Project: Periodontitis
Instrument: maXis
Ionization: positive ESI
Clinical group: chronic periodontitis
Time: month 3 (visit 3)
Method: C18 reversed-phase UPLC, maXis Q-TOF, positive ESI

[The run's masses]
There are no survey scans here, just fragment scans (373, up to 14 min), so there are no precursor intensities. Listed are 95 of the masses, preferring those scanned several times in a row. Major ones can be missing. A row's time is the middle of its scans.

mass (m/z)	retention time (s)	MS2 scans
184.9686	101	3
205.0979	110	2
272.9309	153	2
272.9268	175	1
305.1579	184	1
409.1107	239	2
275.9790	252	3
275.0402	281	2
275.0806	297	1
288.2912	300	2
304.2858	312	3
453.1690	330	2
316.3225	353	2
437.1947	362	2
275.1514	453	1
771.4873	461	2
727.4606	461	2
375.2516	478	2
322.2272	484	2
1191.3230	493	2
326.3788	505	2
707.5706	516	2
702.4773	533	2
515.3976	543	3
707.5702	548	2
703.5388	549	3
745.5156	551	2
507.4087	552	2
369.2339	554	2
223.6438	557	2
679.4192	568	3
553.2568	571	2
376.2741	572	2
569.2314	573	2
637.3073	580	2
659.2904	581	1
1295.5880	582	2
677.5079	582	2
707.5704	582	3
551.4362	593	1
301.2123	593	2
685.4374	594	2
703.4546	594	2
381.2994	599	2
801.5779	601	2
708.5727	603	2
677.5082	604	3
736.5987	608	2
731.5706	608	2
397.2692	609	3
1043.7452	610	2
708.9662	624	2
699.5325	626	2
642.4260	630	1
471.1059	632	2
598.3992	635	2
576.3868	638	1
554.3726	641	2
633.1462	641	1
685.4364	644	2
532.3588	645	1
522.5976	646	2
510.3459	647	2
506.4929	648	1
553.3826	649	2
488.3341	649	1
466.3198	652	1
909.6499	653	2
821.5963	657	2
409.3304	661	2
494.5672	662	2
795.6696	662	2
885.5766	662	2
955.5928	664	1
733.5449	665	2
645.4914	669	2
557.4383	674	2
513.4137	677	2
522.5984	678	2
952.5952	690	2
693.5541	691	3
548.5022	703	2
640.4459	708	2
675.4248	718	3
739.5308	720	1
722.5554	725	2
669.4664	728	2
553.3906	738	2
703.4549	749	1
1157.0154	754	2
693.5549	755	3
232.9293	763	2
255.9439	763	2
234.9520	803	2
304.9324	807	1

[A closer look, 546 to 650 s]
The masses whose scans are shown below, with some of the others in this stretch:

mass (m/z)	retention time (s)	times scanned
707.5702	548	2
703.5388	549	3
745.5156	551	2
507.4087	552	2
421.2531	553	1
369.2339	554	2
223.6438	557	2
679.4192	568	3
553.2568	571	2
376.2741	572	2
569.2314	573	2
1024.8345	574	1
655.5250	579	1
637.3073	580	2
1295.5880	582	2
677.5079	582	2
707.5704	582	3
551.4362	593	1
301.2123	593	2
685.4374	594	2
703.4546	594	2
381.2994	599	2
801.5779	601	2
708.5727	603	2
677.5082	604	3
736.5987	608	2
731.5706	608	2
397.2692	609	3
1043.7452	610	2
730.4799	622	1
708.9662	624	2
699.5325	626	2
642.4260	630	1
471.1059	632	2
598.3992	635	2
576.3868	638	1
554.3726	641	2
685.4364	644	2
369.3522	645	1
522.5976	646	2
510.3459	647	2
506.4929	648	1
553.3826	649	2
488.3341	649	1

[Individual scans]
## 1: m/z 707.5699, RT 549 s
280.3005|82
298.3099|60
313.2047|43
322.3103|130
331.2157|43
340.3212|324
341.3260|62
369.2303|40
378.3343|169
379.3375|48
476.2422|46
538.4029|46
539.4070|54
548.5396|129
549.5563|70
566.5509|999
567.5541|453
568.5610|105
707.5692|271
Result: Fragments: 566.5509 C36H72NO3+, 378.3343 C24H44NO2+, 340.3212 C21H42NO2+. [M+H]+ of PE-Cer 36:0;O3, C38H79N2O7P.

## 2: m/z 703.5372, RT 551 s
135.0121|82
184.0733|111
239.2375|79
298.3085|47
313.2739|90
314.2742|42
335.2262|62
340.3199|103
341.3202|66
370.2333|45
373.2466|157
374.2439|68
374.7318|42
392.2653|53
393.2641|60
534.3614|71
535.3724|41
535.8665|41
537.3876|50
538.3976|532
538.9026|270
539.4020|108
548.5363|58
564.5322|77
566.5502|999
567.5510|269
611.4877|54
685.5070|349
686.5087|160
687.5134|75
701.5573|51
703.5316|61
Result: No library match. Formula candidates: C40H71N4O6+ 0.21.

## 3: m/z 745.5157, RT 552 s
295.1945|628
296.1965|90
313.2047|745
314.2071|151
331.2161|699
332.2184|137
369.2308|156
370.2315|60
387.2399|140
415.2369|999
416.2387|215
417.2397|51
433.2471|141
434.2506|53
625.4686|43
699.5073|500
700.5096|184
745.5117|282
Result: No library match. Formula candidates: C46H69N2O6+ 0.14. Neutral losses: CH2O2 to 699.5073.

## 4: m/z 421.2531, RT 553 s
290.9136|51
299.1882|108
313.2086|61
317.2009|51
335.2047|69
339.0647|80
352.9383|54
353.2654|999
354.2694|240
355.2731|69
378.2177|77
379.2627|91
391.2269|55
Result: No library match. Formula candidates: C23H37N2O3S+ 0.10.

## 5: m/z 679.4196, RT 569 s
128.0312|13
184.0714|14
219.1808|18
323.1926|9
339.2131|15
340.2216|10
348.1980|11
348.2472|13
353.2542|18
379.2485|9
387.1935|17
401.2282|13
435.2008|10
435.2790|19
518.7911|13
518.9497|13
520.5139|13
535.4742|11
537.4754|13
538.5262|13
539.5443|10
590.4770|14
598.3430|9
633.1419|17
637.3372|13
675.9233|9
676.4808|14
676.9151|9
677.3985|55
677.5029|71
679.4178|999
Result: The ion is C39H60NaO8+. This ion alone may not settle the call.

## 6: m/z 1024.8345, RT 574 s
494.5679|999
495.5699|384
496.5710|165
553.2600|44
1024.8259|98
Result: Tentative composition C67H110NO6+.

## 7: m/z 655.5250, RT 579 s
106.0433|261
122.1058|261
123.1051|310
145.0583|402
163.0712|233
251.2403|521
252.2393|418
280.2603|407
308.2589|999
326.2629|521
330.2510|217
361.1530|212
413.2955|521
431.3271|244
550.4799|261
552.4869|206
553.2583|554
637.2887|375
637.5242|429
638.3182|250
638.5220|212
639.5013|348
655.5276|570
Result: Fragment formulas: 308.2589 C19H34NO2+, 251.2403 C17H31O+. Ion C37H71N2O7+, likely [M+H]+ of C37H70N2O7; structure open.
Chance of each structure for C37H70N2O7 [M+H]+: CC(C)CCCCCCCCCCCC(=O)OC(CCCCCCCCCCCC(C)C)CC(=O)NCC(=O)NC(CO)C(=O)O (0.44); NAGlySer 15:0/17:0, CCCCCCCCCCCCCCC(=O)OC(CCCCCCCC)CCCCCCCC(=O)NCC(=O)NC(CO)C(=O)O (0.07); CCCC(C)CCCCCCCCCC(CC(=O)NCC(=O)NC(CO)C(=O)O)OC(=O)CCCCCCCCCCCC(C)C (0.05); none of these (0.44)

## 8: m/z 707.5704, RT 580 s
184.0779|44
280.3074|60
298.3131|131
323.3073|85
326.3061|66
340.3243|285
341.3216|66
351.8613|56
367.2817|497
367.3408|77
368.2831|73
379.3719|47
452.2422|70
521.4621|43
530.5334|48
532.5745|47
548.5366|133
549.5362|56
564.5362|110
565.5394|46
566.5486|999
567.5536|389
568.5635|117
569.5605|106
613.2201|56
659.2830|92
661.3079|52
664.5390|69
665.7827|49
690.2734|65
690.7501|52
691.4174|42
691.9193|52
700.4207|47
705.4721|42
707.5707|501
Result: Probably PE-Cer 36:0;O3, C38H79N2O7P, as [M+H]+. This scan alone may not settle the call.

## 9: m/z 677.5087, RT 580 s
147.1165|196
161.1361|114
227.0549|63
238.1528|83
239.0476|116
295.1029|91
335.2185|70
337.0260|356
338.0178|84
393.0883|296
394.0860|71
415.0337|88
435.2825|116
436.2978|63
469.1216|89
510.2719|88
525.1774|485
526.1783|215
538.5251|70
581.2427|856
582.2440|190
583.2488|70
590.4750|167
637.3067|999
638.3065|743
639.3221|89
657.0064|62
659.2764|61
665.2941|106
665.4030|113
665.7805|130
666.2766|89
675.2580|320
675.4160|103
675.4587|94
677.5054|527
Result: Elutes with scan 7, and together they fit one molecule, C37H70N2O7, as [M+H]+ there and [M+Na]+ here. So this ion is probably C37H70N2NaO7+.

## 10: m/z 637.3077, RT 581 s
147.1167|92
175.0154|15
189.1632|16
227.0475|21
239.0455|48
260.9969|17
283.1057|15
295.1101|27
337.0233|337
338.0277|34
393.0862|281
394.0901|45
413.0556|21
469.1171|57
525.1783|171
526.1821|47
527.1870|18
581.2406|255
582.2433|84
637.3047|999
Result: Peaks explained: 581.2406 C29H43O8P2+, 525.1783 C25H35O8P2+, 393.0862 C15H23O8P2+, 147.1167 C11H15+. Tentative composition C33H51O8P2+.

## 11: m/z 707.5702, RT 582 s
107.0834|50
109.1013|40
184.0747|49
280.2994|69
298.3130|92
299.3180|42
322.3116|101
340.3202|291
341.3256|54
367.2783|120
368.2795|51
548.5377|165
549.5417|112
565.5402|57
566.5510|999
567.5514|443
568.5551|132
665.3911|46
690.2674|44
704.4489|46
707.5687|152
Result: Peaks explained: 566.5510 C36H72NO3+, 340.3202 C21H42NO2+, 322.3116 C21H40NO+. Probably PE-Cer 36:0;O3, C38H79N2O7P, as [M+H]+.

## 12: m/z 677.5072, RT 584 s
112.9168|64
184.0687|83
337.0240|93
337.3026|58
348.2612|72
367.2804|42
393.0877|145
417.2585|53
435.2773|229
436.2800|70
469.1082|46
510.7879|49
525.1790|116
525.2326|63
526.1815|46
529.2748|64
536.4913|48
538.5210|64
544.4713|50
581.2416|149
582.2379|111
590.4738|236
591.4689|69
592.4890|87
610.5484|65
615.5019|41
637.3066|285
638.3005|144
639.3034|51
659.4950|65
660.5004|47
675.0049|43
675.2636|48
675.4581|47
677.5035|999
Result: Comes out with scan 7, and the two masses fit one molecule, C37H70N2O7, as [M+H]+ there and [M+Na]+ here. So this ion is probably C37H70N2NaO7+.

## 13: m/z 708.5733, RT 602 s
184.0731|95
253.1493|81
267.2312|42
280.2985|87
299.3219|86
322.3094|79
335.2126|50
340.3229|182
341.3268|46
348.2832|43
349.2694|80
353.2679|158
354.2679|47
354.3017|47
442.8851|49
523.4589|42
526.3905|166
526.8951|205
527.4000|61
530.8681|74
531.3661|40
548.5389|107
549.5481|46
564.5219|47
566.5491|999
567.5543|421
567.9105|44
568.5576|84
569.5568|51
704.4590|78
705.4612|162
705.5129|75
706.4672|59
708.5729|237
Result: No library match. Formula candidates: C42H78NO7+ 0.17.

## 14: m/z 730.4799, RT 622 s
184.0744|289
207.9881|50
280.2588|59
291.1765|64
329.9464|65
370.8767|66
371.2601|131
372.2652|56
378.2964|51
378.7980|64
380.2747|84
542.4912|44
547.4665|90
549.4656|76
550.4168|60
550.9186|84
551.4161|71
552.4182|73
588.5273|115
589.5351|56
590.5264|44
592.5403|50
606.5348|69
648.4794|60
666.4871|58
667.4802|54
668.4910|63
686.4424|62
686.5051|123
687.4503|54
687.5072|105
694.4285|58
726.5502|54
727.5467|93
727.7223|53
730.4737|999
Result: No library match. Formula candidates: C37H74KNO8P+ 0.19. Neutral losses: C6H12O6 to 550.4168.

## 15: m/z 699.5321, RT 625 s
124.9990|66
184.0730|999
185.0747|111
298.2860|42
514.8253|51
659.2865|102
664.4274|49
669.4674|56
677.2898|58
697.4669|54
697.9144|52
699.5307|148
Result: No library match. Formula candidates: C40H76O7P+ 0.10.

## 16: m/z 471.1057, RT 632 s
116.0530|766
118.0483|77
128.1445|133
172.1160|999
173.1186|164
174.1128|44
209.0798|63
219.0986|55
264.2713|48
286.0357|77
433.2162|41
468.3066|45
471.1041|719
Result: Likely aluminium adduct ion: AlC17H25O12Na+.

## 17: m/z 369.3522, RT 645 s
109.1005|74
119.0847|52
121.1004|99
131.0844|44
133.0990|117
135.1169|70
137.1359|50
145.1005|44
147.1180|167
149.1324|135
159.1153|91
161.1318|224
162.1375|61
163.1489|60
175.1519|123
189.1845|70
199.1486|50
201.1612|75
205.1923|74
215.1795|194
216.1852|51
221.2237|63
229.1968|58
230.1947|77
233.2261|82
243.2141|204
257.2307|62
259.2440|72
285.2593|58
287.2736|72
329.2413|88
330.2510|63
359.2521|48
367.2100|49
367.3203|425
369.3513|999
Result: Peaks explained: 215.1795 C16H23+, 161.1318 C12H17+, 147.1180 C11H15+. The ion is C27H45+.

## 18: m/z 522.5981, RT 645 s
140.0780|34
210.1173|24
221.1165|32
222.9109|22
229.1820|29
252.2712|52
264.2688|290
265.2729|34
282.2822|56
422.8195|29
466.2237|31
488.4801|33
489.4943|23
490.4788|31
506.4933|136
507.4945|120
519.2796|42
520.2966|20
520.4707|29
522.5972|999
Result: Tentative composition C36H76N+. This scan alone may not settle the call.

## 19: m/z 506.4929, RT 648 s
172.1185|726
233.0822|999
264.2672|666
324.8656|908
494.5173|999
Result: The ion is best explained as C33H64NO2+.

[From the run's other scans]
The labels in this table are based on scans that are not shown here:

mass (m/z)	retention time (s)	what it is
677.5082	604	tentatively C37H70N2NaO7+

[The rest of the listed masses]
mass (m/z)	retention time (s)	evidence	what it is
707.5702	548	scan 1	PE-Cer 36:0;O3, C38H79N2O7P [M+H]+
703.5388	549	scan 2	no label
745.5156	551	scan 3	no label
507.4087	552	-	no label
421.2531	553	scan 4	no label
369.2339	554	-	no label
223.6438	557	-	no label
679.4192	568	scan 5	probably C39H60NaO8+
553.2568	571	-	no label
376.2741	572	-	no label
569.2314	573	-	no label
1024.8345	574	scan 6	tentatively C67H110NO6+
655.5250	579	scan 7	probably C37H70N2O7 [M+H]+
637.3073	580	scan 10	tentatively C33H51O8P2+
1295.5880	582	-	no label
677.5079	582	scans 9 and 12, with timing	probably [M+Na]+ of the molecule that gives 655.5250 (C37H70N2O7)
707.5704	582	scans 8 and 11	likely PE-Cer 36:0;O3, C38H79N2O7P [M+H]+
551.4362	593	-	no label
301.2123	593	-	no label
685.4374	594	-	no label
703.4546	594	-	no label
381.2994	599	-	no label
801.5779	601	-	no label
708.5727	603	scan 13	no label
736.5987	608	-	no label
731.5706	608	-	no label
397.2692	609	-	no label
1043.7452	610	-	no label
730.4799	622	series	likely an ethoxylated polymer, one of a series 44.026 Da apart in neutral mass
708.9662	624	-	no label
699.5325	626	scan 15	no label
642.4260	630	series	likely an ethoxylated polymer, one of a series 44.026 Da apart in neutral mass
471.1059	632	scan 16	probably an aluminium adduct ion
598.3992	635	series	likely an ethoxylated polymer, one of a series 44.026 Da apart in neutral mass
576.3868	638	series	likely an ethoxylated polymer, one of a series 44.026 Da apart in neutral mass
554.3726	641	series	likely an ethoxylated polymer, one of a series 44.026 Da apart in neutral mass
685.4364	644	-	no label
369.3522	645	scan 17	probably C27H45+
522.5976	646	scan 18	tentatively C36H76N+
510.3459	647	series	likely an ethoxylated polymer, one of a series 44.026 Da apart in neutral mass
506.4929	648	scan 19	C33H64NO2+
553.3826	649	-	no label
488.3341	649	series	likely an ethoxylated polymer, one of a series 44.026 Da apart in neutral mass

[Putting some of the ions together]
- At 579 s, 2 masses probably come from one molecule, C37H70N2O7: 655.5250 [M+H]+ and 677.5079 [M+Na]+.